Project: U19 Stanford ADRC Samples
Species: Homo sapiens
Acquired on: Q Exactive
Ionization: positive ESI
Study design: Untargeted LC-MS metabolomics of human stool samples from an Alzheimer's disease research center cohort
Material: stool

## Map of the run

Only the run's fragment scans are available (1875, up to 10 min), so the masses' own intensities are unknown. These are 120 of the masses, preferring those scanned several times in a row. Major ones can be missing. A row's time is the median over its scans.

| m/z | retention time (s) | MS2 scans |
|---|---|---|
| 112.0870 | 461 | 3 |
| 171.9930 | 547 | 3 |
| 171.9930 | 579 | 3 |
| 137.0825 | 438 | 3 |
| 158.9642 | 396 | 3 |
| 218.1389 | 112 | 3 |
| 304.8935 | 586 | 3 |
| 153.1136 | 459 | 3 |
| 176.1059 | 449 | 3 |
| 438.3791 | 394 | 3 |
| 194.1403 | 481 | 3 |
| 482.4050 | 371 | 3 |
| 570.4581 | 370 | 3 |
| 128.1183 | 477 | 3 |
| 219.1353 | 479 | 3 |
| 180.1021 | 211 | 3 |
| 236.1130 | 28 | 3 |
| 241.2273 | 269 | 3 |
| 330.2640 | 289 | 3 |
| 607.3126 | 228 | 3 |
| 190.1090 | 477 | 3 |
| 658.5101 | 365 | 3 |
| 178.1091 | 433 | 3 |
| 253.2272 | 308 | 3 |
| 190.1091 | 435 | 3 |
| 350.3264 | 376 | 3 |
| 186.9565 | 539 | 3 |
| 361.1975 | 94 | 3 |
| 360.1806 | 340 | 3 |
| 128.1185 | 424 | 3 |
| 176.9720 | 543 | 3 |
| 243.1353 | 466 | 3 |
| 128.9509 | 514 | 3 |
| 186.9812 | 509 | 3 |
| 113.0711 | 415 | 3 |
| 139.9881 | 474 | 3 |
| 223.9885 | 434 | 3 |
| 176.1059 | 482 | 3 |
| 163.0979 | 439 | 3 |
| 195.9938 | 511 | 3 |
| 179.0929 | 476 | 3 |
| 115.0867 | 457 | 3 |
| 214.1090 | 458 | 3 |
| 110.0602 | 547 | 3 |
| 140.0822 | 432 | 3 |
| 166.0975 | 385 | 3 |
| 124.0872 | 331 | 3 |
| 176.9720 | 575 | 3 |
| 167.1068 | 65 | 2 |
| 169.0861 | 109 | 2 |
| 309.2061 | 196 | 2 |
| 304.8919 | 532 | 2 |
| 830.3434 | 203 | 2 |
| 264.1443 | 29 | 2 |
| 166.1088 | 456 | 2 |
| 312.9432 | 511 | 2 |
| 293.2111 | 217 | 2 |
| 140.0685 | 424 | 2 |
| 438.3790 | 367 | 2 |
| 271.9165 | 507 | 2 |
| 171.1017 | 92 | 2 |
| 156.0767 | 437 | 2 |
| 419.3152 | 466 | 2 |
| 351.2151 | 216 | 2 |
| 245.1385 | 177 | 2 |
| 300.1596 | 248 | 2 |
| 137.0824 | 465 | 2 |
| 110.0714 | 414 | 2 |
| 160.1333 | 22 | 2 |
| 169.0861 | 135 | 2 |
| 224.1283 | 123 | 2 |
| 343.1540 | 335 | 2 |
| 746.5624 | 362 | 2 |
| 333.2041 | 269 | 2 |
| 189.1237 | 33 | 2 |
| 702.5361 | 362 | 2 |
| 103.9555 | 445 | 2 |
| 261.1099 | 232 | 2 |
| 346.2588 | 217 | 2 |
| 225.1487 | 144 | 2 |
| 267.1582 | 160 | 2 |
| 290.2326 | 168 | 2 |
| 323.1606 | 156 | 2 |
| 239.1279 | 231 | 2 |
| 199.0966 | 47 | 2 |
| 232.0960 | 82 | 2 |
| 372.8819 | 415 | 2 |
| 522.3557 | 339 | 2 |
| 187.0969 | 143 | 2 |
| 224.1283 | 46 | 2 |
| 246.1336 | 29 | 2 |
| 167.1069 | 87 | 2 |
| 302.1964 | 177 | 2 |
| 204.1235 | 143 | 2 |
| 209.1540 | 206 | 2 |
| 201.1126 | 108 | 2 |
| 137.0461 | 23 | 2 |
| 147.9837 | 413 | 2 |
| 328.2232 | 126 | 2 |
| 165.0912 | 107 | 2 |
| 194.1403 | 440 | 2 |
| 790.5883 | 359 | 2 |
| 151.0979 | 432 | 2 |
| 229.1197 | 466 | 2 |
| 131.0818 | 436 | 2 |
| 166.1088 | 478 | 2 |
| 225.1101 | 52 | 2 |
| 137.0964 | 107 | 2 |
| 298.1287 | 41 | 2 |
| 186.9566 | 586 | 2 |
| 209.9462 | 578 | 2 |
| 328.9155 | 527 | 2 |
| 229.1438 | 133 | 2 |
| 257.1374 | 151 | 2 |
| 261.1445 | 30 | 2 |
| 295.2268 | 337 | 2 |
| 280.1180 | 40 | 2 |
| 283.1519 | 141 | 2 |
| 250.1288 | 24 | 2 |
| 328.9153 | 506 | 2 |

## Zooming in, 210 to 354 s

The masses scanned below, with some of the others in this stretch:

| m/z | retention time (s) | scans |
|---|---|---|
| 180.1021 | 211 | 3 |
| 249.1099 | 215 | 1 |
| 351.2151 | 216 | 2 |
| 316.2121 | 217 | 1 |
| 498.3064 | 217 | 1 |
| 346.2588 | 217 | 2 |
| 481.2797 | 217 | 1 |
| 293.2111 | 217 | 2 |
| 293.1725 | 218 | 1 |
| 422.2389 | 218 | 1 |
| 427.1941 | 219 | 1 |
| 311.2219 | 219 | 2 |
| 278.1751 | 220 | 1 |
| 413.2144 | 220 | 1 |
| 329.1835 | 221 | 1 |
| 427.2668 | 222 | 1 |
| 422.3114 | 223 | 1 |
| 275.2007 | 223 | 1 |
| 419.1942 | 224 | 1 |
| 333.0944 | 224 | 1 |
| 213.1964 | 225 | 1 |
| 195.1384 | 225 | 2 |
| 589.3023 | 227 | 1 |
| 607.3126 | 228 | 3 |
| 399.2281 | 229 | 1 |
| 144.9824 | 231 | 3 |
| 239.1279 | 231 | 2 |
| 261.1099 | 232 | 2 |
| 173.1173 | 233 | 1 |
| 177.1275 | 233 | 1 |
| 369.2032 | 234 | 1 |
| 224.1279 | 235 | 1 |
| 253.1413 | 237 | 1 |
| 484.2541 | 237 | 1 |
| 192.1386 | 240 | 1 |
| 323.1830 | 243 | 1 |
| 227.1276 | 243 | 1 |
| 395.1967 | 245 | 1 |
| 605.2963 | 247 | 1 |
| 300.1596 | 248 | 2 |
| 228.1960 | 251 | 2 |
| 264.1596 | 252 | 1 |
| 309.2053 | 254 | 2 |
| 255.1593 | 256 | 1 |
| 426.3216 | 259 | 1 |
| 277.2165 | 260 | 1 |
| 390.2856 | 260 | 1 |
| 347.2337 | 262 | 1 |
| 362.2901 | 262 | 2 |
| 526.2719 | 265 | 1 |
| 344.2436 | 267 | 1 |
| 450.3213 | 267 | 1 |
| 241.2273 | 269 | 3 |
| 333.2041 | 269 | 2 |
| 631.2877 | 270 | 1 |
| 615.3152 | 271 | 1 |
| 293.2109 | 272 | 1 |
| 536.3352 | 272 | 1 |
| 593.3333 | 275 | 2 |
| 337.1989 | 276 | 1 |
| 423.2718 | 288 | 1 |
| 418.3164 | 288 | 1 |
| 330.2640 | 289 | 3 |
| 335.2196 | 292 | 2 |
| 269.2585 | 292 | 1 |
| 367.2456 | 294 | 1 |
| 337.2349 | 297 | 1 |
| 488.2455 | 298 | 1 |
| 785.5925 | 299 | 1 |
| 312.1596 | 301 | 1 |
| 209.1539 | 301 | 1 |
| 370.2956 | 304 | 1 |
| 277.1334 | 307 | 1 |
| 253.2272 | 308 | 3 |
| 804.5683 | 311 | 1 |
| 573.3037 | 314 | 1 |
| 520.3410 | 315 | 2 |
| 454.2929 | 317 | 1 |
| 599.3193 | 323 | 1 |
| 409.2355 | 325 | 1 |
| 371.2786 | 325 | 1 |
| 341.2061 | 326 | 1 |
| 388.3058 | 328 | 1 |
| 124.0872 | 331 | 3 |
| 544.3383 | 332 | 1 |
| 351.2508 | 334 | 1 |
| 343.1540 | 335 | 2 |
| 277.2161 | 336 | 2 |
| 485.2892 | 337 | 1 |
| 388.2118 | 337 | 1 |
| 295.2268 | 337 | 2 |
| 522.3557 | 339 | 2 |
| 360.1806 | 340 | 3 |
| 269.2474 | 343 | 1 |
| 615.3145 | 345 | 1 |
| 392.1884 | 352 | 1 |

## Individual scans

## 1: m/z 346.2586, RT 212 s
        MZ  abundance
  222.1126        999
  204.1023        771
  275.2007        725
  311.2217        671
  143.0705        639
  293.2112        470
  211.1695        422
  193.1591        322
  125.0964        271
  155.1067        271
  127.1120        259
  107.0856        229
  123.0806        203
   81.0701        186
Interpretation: Likely formula C18H32O5 ([M+NH4]+, ion C18H36NO5+). Estimated probability 0.91.
Annotated peaks:
  81.0701 = C6H9+
  107.0856 = C8H11+
  123.0806 = C8H11O+
  125.0964 = C8H13O+
  127.1120 = C8H15O+
  143.0705 = C7H11O3+
  155.1067 = C9H15O2+
  211.1695 = C13H23O2+
  275.2007 = C18H27O2+
  293.2112 = C18H29O3+ (loss of 2 H2O + NH3)
  311.2217 = C18H31O4+ (loss of H2O + NH3)

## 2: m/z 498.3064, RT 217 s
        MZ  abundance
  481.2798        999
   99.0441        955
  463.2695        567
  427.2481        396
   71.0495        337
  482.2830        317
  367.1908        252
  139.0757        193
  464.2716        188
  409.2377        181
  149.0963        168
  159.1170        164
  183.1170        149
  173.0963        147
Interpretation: Likely formula C26H40O8 ([M+NH4]+, ion C26H44NO8+). Estimated probability 0.84.
Annotated peaks:
  71.0495 = C4H7O+
  99.0441 = C5H7O2+
  139.0757 = C8H11O2+
  149.0963 = C10H13O+
  159.1170 = C12H15+
  173.0963 = C12H13O+
  183.1170 = C14H15+
  367.1908 = C23H27O4+
  409.2377 = C26H33O4+
  427.2481 = C26H35O5+
  463.2695 = C26H39O7+ (loss of H2O + NH3)
  481.2798 = C26H41O8+ (loss of NH3)

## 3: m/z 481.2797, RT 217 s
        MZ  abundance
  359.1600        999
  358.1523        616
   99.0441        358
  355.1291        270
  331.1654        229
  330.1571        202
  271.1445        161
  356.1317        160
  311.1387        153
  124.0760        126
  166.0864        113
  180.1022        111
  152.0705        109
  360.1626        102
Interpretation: Comes out with scan 2, and together they fit one molecule, C26H40O8, as [M+NH4]+ there and [M+H]+ here. That would make the ion C26H41O8+.

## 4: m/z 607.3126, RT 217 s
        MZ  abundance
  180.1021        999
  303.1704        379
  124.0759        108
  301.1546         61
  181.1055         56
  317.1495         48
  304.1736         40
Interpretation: Best ion formula, uncertain: C33H43N4O7+. Estimated probability 0.82. Class: Tetrapyrroles and derivatives.
Annotated peaks:
  124.0759 = C7H10NO+
  180.1021 = C10H14NO2+
  301.1546 = C17H21N2O3+
  303.1704 = C17H23N2O3+
  317.1495 = C17H21N2O4+

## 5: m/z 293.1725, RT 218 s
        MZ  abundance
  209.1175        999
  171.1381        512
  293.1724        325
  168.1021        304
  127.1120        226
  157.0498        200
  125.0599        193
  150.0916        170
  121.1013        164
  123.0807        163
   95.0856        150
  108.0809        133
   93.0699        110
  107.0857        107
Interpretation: Best ion formula, uncertain: C15H26NaO4+. The call may need more than this one scan. Estimated probability 0.64.
Annotated peaks:
  93.0699 = C7H9+
  95.0856 = C7H11+
  107.0857 = C8H11+
  121.1013 = C9H13+
  123.0807 = C8H11O+
  125.0599 = C7H9O2+
  127.1120 = C8H15O+
  157.0498 = C7H9O4+
  171.1381 = C10H19O2+
  209.1175 = C12H17O3+
  293.1724 = precursor

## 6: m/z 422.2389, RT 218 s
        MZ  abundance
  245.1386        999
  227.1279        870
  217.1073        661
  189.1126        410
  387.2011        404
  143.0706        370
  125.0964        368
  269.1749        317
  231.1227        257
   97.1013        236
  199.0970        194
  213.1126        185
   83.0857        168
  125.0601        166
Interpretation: Best ion formula, uncertain: C19H36NO9+.
Annotated peaks:
  83.0857 = C6H11+
  97.1013 = C7H13+
  125.0601 = C7H9O2+
  125.0964 = C8H13O+
  143.0706 = C7H11O3+
  189.1126 = C9H17O4+
  199.0970 = C10H15O4+
  213.1126 = C11H17O4+
  217.1073 = C10H17O5+
  227.1279 = C12H19O4+
  231.1227 = C11H19O5+
  245.1386 = C12H21O5+
  269.1749 = C15H25O4+
  387.2011 = C19H31O8+ (loss of H2O + NH3)

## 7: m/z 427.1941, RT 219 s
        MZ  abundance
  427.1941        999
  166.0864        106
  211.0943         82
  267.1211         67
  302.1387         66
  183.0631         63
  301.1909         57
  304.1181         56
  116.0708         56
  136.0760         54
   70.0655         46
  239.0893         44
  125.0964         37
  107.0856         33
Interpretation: Fragments with one fitting formula: 136.0760 C8H10NO+, 125.0964 C8H13O+, 116.0708 C5H10NO2+, 107.0856 C8H11+, 70.0655 C4H8N+. Possible markers: 136.0760 (tyrosine immonium), 70.0655 (proline immonium).

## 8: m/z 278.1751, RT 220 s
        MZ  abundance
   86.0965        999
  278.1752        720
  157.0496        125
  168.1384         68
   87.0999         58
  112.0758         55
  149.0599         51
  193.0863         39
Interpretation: [M+H]+ of C16H23NO3, probably O=C(CCCCc1ccc(O)c(O)c1)N1CCCCC1. Estimated probability 0.80. Class: Piperidines.
Annotated peaks:
  86.0965 = C5H12N+
  112.0758 = C6H10NO+
  149.0599 = C9H9O2+
  168.1384 = C10H18NO+
  278.1752 = precursor
Possible structures for C16H23NO3 [M+H]+ (probability):
  O=C(CCCCc1ccc(O)c(O)c1)N1CCCCC1, p=80%
  none of these, p=20%

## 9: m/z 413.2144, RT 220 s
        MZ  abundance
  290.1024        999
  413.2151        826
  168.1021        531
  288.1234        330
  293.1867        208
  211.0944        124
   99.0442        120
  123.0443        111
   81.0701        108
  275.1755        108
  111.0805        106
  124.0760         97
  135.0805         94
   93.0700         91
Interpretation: Best ion formula, uncertain: C19H34NaO8+. A better scan would help confirm this.

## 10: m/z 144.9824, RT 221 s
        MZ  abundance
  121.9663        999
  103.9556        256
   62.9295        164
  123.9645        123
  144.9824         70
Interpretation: Likely inorganic or metal-containing ion. Estimated probability 0.80.

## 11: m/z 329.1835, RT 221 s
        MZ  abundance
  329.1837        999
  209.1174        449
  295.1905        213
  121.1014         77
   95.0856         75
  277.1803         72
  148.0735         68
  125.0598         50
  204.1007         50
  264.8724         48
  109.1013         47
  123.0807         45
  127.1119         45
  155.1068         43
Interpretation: Best ion formula, uncertain: C17H26N2NaO3+. Another ion of the same compound would help confirm this. Estimated probability 0.66.
Annotated peaks:
  95.0856 = C7H11+
  109.1013 = C8H13+
  121.1014 = C9H13+
  123.0807 = C8H11O+
  125.0598 = C7H9O2+
  127.1119 = C8H15O+
  148.0735 = C7H11NNaO+
  155.1068 = C9H15O2+
  204.1007 = C10H15NNaO2+
  209.1174 = C12H17O3+
  277.1803 = C17H25O3+ (loss of HN2Na)
  329.1837 = precursor

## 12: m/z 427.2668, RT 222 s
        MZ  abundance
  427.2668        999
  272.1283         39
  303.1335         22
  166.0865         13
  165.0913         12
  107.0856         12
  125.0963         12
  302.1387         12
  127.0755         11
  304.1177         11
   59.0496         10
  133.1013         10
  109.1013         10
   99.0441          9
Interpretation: Best ion formula, uncertain: C21H40NaO7+. Another ion of the same compound would help confirm this. Estimated probability 0.73.
Annotated peaks:
  59.0496 = C3H7O+
  99.0441 = C5H7O2+
  107.0856 = C8H11+
  109.1013 = C8H13+
  125.0963 = C8H13O+
  127.0755 = C7H11O2+
  133.1013 = C10H13+
  165.0913 = C10H13O2+
  427.2668 = precursor

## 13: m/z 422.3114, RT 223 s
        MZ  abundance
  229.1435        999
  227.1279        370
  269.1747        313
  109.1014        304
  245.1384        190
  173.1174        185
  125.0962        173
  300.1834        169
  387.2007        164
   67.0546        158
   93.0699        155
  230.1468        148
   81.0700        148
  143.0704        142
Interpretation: Tentatively the lipid MG 18:1;O3 (C21H40O7, [M+NH4]+). Estimated probability 0.51.
Annotated peaks:
  67.0546 = C5H7+
  81.0700 = C6H9+
  93.0699 = C7H9+
  109.1014 = C8H13+
  125.0962 = C8H13O+
  143.0704 = C7H11O3+
  173.1174 = C9H17O3+
  227.1279 = C12H19O4+
  229.1435 = C12H21O4+

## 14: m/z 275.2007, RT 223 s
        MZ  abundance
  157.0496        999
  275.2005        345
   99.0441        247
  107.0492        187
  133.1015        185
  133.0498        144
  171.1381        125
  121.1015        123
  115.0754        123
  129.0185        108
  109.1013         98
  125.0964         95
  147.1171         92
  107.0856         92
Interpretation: The ion is C18H27O2+. Another ion of the same compound would help confirm this.

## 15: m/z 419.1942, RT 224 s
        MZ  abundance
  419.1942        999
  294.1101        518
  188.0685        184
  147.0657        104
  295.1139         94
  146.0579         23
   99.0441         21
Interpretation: Best ion formula, uncertain: C23H28N2NaO4+. Estimated probability 0.60.
Annotated peaks:
  99.0441 = C5H7O2+
  146.0579 = C7H9NNaO+
  147.0657 = C6H11O4+
  188.0685 = C9H11NNaO2+
  294.1101 = C16H17NNaO3+
  419.1942 = precursor

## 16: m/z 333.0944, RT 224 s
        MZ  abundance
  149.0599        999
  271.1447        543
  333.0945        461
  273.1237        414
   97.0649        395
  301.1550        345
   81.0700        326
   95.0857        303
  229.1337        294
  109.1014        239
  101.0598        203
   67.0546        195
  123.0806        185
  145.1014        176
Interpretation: Fragments with one fitting formula: 145.1014 C11H13+, 109.1014 C8H13+, 95.0857 C7H11+, 81.0700 C6H9+, 67.0546 C5H7+.

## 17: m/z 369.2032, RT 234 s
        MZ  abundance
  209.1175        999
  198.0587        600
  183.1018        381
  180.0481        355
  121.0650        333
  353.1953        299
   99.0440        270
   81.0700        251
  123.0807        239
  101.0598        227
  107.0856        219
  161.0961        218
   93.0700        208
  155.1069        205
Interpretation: Fragments with one fitting formula: 155.1069 C9H15O2+, 123.0807 C8H11O+, 121.0650 C8H9O+, 107.0856 C8H11+, 93.0700 C7H9+, 81.0700 C6H9+.

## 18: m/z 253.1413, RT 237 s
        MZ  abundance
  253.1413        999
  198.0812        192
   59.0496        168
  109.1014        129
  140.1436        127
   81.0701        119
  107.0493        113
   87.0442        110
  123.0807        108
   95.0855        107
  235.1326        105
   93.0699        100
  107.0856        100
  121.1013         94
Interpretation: Best ion formula, uncertain: C12H22NaO4+. Another ion of the same compound would help confirm this. Estimated probability 0.68.
Annotated peaks:
  59.0496 = C3H7O+
  81.0701 = C6H9+
  87.0442 = C4H7O2+
  93.0699 = C7H9+
  95.0855 = C7H11+
  107.0493 = C7H7O+
  107.0856 = C8H11+
  109.1014 = C8H13+
  121.1013 = C9H13+
  123.0807 = C8H11O+
  253.1413 = precursor

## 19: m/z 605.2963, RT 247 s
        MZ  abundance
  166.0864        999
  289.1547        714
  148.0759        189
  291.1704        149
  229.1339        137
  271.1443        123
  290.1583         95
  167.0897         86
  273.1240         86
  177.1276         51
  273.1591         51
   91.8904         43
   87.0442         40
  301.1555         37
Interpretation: Likely formula C33H40N4O7 ([M+H]+, ion C33H41N4O7+). Estimated probability 0.72. Class: Tetrapyrroles and derivatives.
Annotated peaks:
  148.0759 = C9H10NO+
  166.0864 = C9H12NO2+
  177.1276 = C12H17O+
  229.1339 = C14H17N2O+
  271.1443 = C16H19N2O2+
  273.1240 = C15H17N2O3+
  273.1591 = C16H21N2O2+
  289.1547 = C16H21N2O3+
  291.1704 = C16H23N2O3+

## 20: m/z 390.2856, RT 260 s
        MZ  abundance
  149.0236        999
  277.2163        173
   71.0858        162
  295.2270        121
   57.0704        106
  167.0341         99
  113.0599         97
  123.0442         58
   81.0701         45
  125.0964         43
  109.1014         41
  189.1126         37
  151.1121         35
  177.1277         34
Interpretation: Best ion formula, uncertain: C20H40NO6+. Another ion of the same compound would help confirm this. Estimated probability 0.81.
Annotated peaks:
  57.0704 = C4H9+
  71.0858 = C5H11+
  81.0701 = C6H9+
  109.1014 = C8H13+
  113.0599 = C6H9O2+
  123.0442 = C7H7O2+
  125.0964 = C8H13O+
  149.0236 = C8H5O3+
  167.0341 = C8H7O4+
  277.2163 = C18H29O2+
  295.2270 = C18H31O3+

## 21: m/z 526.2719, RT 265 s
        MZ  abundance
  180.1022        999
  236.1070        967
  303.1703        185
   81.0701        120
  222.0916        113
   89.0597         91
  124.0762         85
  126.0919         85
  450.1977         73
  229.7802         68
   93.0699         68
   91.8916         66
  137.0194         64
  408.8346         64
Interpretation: Fragments with one fitting formula: 126.0919 C7H12NO+, 124.0762 C7H10NO+, 93.0699 C7H9+, 89.0597 C4H9O2+, 81.0701 C6H9+.

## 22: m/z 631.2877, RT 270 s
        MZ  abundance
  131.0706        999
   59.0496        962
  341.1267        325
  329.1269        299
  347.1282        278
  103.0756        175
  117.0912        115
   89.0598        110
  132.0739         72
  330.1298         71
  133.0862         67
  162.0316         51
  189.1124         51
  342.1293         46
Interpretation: Fragments with one fitting formula: 133.0862 C6H13O3+, 131.0706 C6H11O3+, 117.0912 C6H13O2+, 103.0756 C5H11O2+, 89.0598 C4H9O2+, 59.0496 C3H7O+. Tentative formulas, best first: C32H43N2O11+, score 0.09.

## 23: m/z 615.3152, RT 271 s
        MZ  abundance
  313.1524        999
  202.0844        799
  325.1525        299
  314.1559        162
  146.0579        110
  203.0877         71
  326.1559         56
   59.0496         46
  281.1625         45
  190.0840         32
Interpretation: [M+Na]+ of C33H44N4O6, probably Urobilinogen, CCC1=C(C)C(Cc2[nH]c(Cc3[nH]c(CC4NC(=O)C(C)=C4CC)c(C)c3CCC(=O)O)c(CCC(=O)O)c2C)NC1=O. Estimated probability 0.73. Class: Tetrapyrroles and derivatives.
Annotated peaks:
  59.0496 = C3H7O+
  146.0579 = C7H9NNaO+
  202.0844 = C10H13NNaO2+
Possible structures for C33H44N4O6 [M+Na]+ (probability):
  Urobilinogen, CCC1=C(C)C(Cc2[nH]c(Cc3[nH]c(CC4NC(=O)C(C)=C4CC)c(C)c3CCC(=O)O)c(CCC(=O)O)c2C)NC1=O, p=73%
  CCC1=C(C)C(Cc2[nH]c(Cc3[nH]c(CC4NC(=O)C(CC)=C4C)c(C)c3CCC(=O)O)c(CCC(=O)O)c2C)NC1=O, p=8%
  none of these, p=19%

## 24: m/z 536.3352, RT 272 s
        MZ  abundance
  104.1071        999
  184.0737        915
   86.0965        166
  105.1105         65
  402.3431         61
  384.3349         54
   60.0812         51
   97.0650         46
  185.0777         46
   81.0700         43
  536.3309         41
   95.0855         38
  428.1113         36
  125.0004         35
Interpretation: Tentatively the lipid LPC 18:2;O (C26H50NO8P, [M+H]+). Estimated probability 0.93.
Annotated peaks:
  60.0812 = C3H10N+
  81.0700 = C6H9+
  86.0965 = C5H12N+
  97.0650 = C6H9O+
  104.1071 = C5H14NO+
  184.0737 = C5H15NO4P+
  536.3309 = precursor

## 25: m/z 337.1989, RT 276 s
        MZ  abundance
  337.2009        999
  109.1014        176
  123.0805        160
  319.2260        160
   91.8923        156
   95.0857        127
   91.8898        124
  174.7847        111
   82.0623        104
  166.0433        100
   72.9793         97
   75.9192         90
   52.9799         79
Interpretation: The ion is C17H30NaO5+. Another ion of the same compound would help confirm this.

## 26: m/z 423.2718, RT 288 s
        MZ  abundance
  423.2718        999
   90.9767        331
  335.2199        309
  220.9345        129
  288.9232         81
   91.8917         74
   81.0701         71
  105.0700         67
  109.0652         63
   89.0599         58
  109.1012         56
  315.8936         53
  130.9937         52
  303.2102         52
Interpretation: Fragments with one fitting formula: 109.1012 C8H13+, 109.0652 C7H9O+, 105.0700 C8H9+, 89.0599 C4H9O2+, 81.0701 C6H9+. Possible markers: 89.0599 (polyethylene glycol unit).

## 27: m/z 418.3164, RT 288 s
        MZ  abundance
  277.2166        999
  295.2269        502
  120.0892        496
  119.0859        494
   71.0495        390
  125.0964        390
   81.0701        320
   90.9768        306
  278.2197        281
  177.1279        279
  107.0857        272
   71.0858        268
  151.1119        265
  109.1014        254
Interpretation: Fragments with one fitting formula: 151.1119 C10H15O+, 125.0964 C8H13O+, 119.0859 C9H11+, 109.1014 C8H13+, 107.0857 C8H11+, 81.0701 C6H9+, 71.0858 C5H11+, 71.0495 C4H7O+.

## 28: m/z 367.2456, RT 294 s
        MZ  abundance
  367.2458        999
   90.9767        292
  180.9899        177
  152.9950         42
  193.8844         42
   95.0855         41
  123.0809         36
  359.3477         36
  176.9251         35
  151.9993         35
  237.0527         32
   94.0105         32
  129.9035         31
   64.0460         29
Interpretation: Fragments with one fitting formula: 123.0809 C8H11O+, 95.0855 C7H11+.

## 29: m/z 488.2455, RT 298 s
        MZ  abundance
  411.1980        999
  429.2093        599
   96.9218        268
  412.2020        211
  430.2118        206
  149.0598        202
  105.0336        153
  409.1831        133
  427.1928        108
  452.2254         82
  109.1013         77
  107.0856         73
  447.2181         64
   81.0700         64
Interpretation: Fragments with one fitting formula: 109.1013 C8H13+, 107.0856 C8H11+, 81.0700 C6H9+.

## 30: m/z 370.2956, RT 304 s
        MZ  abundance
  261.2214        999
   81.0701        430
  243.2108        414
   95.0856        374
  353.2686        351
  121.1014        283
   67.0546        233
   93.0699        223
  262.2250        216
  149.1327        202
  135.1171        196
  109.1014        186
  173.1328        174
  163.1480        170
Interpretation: Likely formula C21H36O4 ([M+NH4]+, ion C21H40NO4+). Estimated probability 0.97.
Annotated peaks:
  67.0546 = C5H7+
  81.0701 = C6H9+
  93.0699 = C7H9+
  95.0856 = C7H11+
  109.1014 = C8H13+
  121.1014 = C9H13+
  135.1171 = C10H15+
  149.1327 = C11H17+
  163.1480 = C12H19+
  173.1328 = C13H17+
  243.2108 = C18H27+
  261.2214 = C18H29O+
  353.2686 = C21H37O4+ (loss of NH3)

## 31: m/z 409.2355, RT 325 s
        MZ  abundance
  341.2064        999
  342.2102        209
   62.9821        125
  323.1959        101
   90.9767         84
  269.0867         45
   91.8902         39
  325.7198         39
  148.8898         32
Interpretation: Best ion formula, uncertain: C21H38KO5+. Another ion of the same compound would help confirm this.

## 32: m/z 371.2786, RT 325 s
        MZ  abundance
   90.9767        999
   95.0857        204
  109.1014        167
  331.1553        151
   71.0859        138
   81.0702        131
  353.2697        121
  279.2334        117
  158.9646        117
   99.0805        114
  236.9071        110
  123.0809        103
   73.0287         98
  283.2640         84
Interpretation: Fragments with one fitting formula: 123.0809 C8H11O+, 109.1014 C8H13+, 95.0857 C7H11+, 81.0702 C6H9+, 73.0287 C3H5O2+, 71.0859 C5H11+.

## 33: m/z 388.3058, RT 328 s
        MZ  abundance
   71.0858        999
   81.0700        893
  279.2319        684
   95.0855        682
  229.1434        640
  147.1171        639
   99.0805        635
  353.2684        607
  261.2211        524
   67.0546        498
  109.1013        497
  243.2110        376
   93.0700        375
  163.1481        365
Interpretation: Likely formula C21H38O5 ([M+NH4]+, ion C21H42NO5+). Estimated probability 0.97.
Annotated peaks:
  67.0546 = C5H7+
  71.0858 = C5H11+
  81.0700 = C6H9+
  93.0700 = C7H9+
  95.0855 = C7H11+
  99.0805 = C6H11O+
  109.1013 = C8H13+
  147.1171 = C11H15+
  163.1481 = C12H19+
  229.1434 = C12H21O4+
  243.2110 = C18H27+
  261.2211 = C18H29O+
  279.2319 = C18H31O2+
  353.2684 = C21H37O4+ (loss of H2O + NH3)

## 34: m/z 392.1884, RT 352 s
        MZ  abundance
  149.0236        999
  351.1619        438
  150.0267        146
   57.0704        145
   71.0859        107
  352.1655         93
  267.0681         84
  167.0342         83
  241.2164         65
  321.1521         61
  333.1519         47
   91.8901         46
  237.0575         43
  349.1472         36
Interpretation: Fragments with one fitting formula: 71.0859 C5H11+, 57.0704 C4H9+. Tentative formulas, best first: C21H30NO4S+, score 0.25.

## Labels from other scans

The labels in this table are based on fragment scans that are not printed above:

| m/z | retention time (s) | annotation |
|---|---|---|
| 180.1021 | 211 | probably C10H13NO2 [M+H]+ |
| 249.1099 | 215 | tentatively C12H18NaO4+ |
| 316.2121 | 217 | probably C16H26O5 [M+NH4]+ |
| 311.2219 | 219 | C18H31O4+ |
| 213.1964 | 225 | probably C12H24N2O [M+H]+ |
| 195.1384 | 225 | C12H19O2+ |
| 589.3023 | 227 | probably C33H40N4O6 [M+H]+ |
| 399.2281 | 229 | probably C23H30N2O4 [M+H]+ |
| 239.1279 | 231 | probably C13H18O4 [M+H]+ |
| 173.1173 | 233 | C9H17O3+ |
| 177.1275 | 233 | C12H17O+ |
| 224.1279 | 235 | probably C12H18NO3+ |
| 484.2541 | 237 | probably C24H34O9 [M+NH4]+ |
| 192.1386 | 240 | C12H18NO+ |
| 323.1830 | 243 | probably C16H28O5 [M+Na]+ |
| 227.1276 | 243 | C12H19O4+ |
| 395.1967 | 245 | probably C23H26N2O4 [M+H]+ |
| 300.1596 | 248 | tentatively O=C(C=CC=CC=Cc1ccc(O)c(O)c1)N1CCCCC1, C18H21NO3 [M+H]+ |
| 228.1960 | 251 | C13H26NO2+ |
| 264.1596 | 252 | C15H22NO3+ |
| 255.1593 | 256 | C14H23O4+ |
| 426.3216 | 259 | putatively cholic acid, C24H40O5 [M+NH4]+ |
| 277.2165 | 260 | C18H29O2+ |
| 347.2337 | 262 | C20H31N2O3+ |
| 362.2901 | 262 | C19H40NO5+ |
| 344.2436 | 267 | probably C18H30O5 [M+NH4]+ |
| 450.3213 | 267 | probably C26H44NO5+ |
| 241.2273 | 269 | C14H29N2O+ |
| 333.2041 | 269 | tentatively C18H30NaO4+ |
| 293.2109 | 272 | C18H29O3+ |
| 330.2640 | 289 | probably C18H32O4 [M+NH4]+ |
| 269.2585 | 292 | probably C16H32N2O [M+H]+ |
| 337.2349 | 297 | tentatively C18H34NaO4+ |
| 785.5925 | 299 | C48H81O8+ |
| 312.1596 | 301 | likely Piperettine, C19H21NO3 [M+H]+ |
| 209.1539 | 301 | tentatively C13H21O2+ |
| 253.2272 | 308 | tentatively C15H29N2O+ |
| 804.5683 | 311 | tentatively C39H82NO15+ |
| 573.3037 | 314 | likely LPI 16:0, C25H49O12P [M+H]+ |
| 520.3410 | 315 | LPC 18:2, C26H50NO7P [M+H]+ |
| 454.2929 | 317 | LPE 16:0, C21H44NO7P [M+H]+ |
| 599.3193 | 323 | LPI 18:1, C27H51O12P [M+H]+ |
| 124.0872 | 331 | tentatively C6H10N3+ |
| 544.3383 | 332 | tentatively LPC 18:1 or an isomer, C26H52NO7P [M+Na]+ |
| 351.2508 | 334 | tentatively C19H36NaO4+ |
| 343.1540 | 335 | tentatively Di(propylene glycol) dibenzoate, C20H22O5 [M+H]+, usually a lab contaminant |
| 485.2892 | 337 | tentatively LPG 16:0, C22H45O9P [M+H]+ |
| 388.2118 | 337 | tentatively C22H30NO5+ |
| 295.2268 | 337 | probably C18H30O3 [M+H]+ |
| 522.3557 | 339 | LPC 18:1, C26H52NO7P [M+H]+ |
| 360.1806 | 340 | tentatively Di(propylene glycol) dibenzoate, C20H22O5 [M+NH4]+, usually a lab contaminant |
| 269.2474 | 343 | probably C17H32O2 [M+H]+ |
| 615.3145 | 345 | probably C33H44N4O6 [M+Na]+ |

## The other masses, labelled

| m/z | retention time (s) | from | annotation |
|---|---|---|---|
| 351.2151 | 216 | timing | probably [M+Na]+ of the molecule that gives 346.2588 (C18H32O5) |
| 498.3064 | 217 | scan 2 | probably C26H40O8 [M+NH4]+ |
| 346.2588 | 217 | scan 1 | probably C18H32O5 [M+NH4]+ |
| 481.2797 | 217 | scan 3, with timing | probably [M+H]+ of the molecule that gives 498.3064 (C26H40O8) |
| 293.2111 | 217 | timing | probably [M+H-2H2O]+ of the molecule that gives 346.2588 (C18H32O5) |
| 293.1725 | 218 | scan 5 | tentatively C15H26NaO4+ |
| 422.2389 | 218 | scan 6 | tentatively C19H36NO9+ |
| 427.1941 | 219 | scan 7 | unlabelled |
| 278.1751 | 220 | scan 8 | likely O=C(CCCCc1ccc(O)c(O)c1)N1CCCCC1, C16H23NO3 [M+H]+ |
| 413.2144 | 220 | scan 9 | tentatively C19H34NaO8+ |
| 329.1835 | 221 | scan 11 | tentatively C17H26N2NaO3+ |
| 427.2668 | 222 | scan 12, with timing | probably [M+Na]+ of the molecule that gives 422.3114 (tentatively MG 18:1;O3) |
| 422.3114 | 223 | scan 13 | tentatively MG 18:1;O3, C21H40O7 [M+NH4]+ |
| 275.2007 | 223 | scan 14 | probably C18H27O2+ |
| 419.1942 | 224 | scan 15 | tentatively C23H28N2NaO4+ |
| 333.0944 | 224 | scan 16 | unlabelled |
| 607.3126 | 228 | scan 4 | tentatively C33H43N4O7+ |
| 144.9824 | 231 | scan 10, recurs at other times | probably an inorganic or metal-containing ion (perhaps background, or a peak's tail) |
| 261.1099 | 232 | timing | probably [M+Na]+ of the molecule that gives 239.1279 (C13H18O4) |
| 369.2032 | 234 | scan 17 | unlabelled |
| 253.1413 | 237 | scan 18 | tentatively C12H22NaO4+ |
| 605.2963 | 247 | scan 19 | probably C33H40N4O7 [M+H]+ |
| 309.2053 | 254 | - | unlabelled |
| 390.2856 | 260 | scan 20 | tentatively C20H40NO6+ |
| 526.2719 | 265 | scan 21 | unlabelled |
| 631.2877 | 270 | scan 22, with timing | probably [M+K]+ of the molecule that gives 615.3152 (likely Urobilinogen) |
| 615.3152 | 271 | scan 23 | likely Urobilinogen, C33H44N4O6 [M+Na]+ |
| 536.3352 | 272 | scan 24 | tentatively LPC 18:2;O, C26H50NO8P [M+H]+ |
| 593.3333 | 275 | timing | probably [M+H]+ of the molecule that gives 615.3152 (likely Urobilinogen) |
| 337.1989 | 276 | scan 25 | probably C17H30NaO5+ |
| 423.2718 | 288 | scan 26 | unlabelled |
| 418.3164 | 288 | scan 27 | unlabelled |
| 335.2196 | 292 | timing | probably [M+Na]+ of the molecule that gives 330.2640 (C18H32O4) |
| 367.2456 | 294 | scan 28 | unlabelled |
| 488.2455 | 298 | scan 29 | unlabelled |
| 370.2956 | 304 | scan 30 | probably C21H36O4 [M+NH4]+ |
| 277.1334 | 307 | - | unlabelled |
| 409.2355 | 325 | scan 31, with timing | probably [M+K]+ of the molecule that gives 388.3058 (C21H38O5) |
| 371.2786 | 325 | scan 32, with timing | probably [M+H]+ of the molecule that gives 388.3058 (C21H38O5) |
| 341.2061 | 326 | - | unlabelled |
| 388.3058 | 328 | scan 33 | probably C21H38O5 [M+NH4]+ |
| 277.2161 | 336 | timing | probably [M+H-H2O]+ of the molecule that gives 295.2268 (C18H30O3) |
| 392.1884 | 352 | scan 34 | unlabelled |

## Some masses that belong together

- At 217 s, 2 masses probably come from one molecule, C26H40O8: 498.3064 [M+NH4]+ and 481.2797 [M+H]+.
- At 217 s, 3 masses probably come from one molecule, C18H32O5: 346.2588 [M+NH4]+, 351.2151 [M+Na]+ and 293.2111 [M+H-2H2O]+.
- At 223 s, 2 masses probably come from one molecule, tentatively MG 18:1;O3 (C21H40O7): 422.3114 [M+NH4]+ and 427.2668 [M+Na]+.
- At 231 s, 2 masses probably come from one molecule, C13H18O4: 239.1279 [M+H]+ and 261.1099 [M+Na]+.
- At 271 s, 3 masses probably come from one molecule, likely Urobilinogen (C33H44N4O6): 615.3152 [M+Na]+, 593.3333 [M+H]+ and 631.2877 [M+K]+.
- At 289 s, 2 masses probably come from one molecule, C18H32O4: 330.2640 [M+NH4]+ and 335.2196 [M+Na]+.
- At 328 s, 3 masses probably come from one molecule, C21H38O5: 388.3058 [M+NH4]+, 371.2786 [M+H]+ and 409.2355 [M+K]+.
- At 337 s, 2 masses probably come from one molecule, C18H30O3: 295.2268 [M+H]+ and 277.2161 [M+H-H2O]+.